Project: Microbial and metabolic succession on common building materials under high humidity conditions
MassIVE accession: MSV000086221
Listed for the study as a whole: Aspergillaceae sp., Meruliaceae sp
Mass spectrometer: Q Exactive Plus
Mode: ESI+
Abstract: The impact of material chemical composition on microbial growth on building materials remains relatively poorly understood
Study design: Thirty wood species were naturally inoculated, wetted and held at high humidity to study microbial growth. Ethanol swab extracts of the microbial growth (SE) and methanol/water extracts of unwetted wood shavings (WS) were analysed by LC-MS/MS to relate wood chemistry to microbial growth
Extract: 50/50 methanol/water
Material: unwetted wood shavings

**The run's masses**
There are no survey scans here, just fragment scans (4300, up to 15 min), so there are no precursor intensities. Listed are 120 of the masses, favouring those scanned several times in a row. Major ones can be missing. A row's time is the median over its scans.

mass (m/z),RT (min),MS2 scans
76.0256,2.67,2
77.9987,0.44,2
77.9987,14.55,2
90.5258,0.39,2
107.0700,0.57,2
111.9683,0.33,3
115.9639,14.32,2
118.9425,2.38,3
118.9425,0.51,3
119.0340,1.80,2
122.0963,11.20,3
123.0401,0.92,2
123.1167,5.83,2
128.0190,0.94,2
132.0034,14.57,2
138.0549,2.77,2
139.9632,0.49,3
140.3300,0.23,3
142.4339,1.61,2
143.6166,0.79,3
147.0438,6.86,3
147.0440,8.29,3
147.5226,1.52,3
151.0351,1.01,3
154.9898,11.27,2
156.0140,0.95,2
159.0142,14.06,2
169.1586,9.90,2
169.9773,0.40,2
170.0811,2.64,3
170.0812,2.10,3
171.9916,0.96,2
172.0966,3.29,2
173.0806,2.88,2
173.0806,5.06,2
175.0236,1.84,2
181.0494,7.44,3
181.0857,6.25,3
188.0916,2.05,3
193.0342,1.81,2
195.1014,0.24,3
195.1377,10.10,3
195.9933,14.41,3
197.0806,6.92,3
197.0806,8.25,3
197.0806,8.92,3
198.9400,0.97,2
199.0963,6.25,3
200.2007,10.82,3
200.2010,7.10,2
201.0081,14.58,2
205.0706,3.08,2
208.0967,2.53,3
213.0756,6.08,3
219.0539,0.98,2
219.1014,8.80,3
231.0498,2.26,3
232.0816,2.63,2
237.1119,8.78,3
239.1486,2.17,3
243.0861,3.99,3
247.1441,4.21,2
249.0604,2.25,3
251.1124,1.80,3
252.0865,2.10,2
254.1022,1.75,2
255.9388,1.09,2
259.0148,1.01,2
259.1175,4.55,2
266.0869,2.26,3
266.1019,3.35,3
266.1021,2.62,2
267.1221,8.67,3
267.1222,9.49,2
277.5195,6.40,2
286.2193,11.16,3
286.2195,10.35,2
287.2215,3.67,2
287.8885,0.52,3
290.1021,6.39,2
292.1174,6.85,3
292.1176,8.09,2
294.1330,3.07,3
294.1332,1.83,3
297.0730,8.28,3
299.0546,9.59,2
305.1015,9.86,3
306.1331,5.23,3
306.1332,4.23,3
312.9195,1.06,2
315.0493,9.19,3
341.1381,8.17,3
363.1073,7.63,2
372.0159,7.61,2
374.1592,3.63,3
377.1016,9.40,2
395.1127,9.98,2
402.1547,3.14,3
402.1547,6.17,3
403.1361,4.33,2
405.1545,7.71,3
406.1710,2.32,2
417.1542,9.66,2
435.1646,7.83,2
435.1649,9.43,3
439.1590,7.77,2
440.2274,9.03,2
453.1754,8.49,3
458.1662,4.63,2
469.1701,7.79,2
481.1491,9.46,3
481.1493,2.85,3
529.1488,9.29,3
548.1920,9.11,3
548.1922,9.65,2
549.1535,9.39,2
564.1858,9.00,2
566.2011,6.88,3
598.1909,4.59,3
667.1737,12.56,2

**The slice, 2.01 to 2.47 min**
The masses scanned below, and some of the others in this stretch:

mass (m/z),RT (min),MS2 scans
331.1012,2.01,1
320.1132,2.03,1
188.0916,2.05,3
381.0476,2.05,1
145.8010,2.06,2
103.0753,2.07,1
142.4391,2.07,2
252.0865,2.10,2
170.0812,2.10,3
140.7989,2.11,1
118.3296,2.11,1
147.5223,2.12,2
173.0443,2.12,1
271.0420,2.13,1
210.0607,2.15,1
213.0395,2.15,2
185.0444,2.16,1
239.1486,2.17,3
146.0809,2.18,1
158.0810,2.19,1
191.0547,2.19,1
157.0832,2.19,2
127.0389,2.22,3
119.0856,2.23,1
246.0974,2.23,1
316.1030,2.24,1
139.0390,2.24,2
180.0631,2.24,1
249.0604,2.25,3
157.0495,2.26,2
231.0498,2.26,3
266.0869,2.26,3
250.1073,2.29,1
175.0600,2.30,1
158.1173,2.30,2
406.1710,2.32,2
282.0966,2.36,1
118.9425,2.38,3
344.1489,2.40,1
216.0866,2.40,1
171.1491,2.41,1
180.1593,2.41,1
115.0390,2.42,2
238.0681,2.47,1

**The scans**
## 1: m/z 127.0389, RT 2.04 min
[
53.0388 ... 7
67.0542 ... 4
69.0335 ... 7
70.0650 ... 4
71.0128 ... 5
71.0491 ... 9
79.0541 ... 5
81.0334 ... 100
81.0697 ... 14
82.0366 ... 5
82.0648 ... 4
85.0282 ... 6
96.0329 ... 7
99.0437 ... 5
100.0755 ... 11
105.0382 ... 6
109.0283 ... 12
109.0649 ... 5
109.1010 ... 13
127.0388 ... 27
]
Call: The ion is C6H7O3+. May be an in-source fragment.

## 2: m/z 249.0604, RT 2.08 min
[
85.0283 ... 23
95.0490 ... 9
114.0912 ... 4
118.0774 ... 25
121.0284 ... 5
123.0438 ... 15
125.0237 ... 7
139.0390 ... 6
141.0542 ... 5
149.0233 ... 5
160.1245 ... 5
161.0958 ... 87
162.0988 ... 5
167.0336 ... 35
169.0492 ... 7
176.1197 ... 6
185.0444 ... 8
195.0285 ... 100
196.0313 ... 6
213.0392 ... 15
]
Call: C9H13O8+; most likely C9H12O8 as [M+H]+. No structure assigned.

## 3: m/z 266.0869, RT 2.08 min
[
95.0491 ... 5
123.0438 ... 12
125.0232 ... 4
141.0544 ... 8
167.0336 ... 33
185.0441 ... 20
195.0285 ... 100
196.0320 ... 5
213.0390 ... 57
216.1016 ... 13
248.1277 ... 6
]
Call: C9H16NO8+; most likely C9H12O8 as [M+NH4]+. No structure assigned. Class: Carboxylic acids and derivatives.

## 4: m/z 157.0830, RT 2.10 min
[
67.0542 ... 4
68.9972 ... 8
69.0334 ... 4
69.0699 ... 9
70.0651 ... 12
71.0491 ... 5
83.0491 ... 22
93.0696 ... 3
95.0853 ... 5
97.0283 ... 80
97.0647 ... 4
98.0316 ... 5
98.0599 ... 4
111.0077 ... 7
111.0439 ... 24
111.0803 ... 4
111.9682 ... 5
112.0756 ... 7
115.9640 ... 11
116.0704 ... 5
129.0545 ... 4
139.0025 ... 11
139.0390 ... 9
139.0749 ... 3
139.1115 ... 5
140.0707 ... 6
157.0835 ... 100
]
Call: By mass alone: 116.0704 C5H10NO2+, 112.0756 C6H10NO+, 111.0439 C6H7O2+, 97.0283 C5H5O2+, 83.0491 C5H7O+. No confident formula. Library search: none.

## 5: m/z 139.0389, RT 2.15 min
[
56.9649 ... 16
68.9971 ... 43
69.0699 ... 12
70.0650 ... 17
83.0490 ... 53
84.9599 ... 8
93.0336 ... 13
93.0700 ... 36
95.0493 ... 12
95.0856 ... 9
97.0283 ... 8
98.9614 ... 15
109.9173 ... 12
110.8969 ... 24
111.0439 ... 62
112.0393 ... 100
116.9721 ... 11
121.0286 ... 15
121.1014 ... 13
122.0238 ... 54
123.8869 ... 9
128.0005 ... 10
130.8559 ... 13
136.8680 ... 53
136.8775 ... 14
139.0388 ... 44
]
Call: Neutral losses: H2O to 121.0286, CO to 111.0439, CO2 to 95.0493, CH2O2 to 93.0336. By mass alone: 111.0439 C6H7O2+, 97.0283 C5H5O2+, 95.0493 C6H7O+, 93.0336 C6H5O+, 83.0490 C5H7O+. No confident formula. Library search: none.

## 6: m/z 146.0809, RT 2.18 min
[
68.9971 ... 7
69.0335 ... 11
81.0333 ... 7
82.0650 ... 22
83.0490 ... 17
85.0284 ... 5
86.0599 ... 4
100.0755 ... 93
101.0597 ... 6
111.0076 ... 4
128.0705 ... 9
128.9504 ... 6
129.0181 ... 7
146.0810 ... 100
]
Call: C6H12NO3+; most likely C6H11NO3 as [M+H]+. No structure assigned. Class: Carboxylic acids and derivatives.
Chance of each structure for C6H11NO3 [M+H]+:
  6% CN1CC(O)CC1C(=O)O
  6% O=C(O)C1CCC(O)CN1
  88% none of these

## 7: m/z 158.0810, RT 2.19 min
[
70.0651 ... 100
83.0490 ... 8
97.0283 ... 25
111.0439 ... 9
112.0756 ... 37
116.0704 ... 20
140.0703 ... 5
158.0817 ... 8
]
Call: The ion is C7H12NO3+. This ion alone may not settle the call.

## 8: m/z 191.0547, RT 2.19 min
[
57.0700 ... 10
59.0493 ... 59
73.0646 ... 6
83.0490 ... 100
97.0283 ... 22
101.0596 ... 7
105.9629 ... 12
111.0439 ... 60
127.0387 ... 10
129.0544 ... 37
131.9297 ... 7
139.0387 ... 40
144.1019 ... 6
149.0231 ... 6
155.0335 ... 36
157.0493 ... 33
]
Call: Neutral losses: 2 H2O to 155.0335. C7H11O6+; most likely C7H10O6 as [M+H]+. No structure assigned.

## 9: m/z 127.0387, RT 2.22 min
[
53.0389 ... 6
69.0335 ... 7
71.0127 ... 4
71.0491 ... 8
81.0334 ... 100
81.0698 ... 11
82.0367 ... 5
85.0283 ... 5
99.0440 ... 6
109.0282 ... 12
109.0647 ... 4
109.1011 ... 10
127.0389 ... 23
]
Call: The ion is C6H7O3+. May be an in-source fragment.

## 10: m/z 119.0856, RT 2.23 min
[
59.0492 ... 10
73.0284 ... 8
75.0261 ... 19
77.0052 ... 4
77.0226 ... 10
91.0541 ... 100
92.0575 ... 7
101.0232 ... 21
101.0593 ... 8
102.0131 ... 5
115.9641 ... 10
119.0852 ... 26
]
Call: Neutral losses: C2H4 to 91.0541. Tentative composition C9H11+.

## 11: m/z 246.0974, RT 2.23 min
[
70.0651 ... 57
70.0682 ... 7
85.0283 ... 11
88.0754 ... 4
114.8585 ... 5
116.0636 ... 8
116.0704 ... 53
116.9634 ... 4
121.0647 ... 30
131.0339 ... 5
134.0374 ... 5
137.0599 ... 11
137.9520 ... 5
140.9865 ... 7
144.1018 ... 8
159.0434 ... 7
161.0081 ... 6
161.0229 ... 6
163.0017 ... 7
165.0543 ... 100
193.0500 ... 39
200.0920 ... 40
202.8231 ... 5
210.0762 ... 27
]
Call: C10H16NO6+; most likely C10H15NO6 as [M+H]+. No structure assigned.
Chance of each structure for C10H15NO6 [M+H]+:
  11% O=C(O)CCC(C(=O)O)N1CCCC1C(=O)O
  4% O=C(O)CCC(OC(=O)C1CCCN1)C(=O)O (in silico)
  3% O=C(O)C(O)CCC(=O)N1CCCC1C(=O)O (in silico)
  82% none of these

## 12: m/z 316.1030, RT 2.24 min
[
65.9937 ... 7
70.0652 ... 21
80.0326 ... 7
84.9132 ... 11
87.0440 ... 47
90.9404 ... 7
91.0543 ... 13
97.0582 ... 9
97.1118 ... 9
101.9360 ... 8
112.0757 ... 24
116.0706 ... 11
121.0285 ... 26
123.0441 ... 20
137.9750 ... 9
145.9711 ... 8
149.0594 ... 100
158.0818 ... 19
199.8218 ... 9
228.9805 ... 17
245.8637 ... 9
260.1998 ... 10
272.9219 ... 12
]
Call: Tentative composition C13H18NO8+. A better scan would help confirm this.

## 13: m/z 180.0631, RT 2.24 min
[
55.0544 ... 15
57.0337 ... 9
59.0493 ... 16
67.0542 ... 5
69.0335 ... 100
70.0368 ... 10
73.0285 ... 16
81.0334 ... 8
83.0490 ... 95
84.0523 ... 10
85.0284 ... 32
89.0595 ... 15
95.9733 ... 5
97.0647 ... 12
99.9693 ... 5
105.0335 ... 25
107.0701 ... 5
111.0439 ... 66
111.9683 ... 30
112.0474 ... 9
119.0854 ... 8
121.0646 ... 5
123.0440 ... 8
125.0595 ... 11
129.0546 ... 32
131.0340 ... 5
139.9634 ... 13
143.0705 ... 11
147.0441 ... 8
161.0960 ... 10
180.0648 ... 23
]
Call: By mass alone: 129.0546 C6H9O3+, 111.0439 C6H7O2+, 85.0284 C4H5O2+, 83.0490 C5H7O+, 69.0335 C4H5O+. No confident formula. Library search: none.

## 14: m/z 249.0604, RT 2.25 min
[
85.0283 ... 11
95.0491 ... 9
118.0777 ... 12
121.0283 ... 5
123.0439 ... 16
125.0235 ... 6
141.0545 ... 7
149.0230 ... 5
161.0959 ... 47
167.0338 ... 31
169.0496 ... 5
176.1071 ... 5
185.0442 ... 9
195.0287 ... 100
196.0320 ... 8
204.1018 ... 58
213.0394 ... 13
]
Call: C9H13O8+; most likely C9H12O8 as [M+H]+. No structure assigned.

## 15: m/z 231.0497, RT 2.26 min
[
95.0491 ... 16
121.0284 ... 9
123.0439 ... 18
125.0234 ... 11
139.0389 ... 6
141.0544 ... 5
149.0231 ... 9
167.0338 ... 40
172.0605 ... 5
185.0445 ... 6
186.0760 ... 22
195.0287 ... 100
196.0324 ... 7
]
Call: Appears at about the same time as scan 2, and together they fit one molecule, C9H12O8, as [M+H]+ there and [M+H-H2O]+ here. So this ion is probably C9H11O7+.

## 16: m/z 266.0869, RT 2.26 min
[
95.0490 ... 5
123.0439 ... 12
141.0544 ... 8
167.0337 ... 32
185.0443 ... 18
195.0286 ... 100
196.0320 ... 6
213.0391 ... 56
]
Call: C9H16NO8+; most likely C9H12O8 as [M+NH4]+. No structure assigned. Class: Carboxylic acids and derivatives.

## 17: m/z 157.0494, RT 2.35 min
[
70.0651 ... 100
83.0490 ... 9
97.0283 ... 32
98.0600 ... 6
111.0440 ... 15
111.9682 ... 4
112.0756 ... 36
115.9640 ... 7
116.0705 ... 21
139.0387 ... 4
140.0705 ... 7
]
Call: Neutral losses: CH2O2 to 111.0440, C2H4O2 to 97.0283. By mass alone: 111.0440 C6H7O2+, 97.0283 C5H5O2+, 83.0490 C5H7O+. No confident formula. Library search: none.

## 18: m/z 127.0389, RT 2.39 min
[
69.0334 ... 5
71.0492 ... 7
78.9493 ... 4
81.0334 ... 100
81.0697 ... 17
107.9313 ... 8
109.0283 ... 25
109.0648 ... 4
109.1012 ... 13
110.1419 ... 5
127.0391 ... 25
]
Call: The ion is C6H7O3+. May be an in-source fragment.

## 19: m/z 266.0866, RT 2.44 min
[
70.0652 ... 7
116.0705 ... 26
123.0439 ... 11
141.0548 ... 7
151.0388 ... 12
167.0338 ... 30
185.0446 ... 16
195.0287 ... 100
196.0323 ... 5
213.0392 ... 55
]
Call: The ion is C9H16NO8+. Class: Carboxylic acids and derivatives.

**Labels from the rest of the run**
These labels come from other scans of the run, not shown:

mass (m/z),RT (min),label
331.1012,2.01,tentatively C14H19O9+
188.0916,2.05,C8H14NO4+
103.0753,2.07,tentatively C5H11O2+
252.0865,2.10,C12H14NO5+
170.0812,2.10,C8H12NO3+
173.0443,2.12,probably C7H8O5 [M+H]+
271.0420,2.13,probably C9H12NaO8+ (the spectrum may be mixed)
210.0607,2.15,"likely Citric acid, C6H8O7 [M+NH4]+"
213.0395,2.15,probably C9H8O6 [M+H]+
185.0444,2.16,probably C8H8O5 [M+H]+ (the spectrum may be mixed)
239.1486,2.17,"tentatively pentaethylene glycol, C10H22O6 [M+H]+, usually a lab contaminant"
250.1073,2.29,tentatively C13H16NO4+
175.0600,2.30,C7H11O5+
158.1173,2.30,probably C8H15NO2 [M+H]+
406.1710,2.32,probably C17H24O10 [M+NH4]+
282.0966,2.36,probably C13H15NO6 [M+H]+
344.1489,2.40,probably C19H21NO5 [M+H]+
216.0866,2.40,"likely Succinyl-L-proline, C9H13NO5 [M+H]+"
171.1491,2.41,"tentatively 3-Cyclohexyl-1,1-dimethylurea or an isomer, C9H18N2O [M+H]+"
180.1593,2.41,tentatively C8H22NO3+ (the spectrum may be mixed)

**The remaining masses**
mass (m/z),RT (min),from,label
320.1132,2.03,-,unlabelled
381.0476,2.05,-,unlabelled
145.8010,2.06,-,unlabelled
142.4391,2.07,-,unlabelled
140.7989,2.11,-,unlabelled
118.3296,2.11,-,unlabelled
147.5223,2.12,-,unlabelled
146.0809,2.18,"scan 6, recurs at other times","probably C6H11NO3 [M+H]+ (perhaps background, or a peak's tail)"
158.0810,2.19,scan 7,probably C7H12NO3+
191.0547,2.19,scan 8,probably C7H10O6 [M+H]+
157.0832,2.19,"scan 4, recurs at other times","unlabelled (perhaps background, or a peak's tail)"
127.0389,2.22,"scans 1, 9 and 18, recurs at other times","C6H7O3+ (perhaps background, or a peak's tail)"
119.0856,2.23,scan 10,tentatively C9H11+
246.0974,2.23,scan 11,probably C10H15NO6 [M+H]+
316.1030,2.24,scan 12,tentatively C13H18NO8+
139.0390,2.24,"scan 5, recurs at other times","unlabelled (perhaps background, or a peak's tail)"
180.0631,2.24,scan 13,unlabelled
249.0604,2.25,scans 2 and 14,probably C9H12O8 [M+H]+
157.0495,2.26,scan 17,unlabelled
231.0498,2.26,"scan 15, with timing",probably [M+H-H2O]+ of the molecule that gives 249.0604 (C9H12O8)
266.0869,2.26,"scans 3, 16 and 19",probably C9H12O8 [M+NH4]+
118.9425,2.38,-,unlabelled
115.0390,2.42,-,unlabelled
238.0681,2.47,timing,probably [M+Na]+ of the molecule that gives 216.0866 (likely Succinyl-L-proline)

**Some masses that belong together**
- At 2.25 min, 2 masses probably come from one molecule, C9H12O8: 249.0604 [M+H]+ and 231.0498 [M+H-H2O]+.
- At 2.40 min, 2 masses probably come from one molecule, likely Succinyl-L-proline (C9H13NO5): 216.0866 [M+H]+ and 238.0681 [M+Na]+.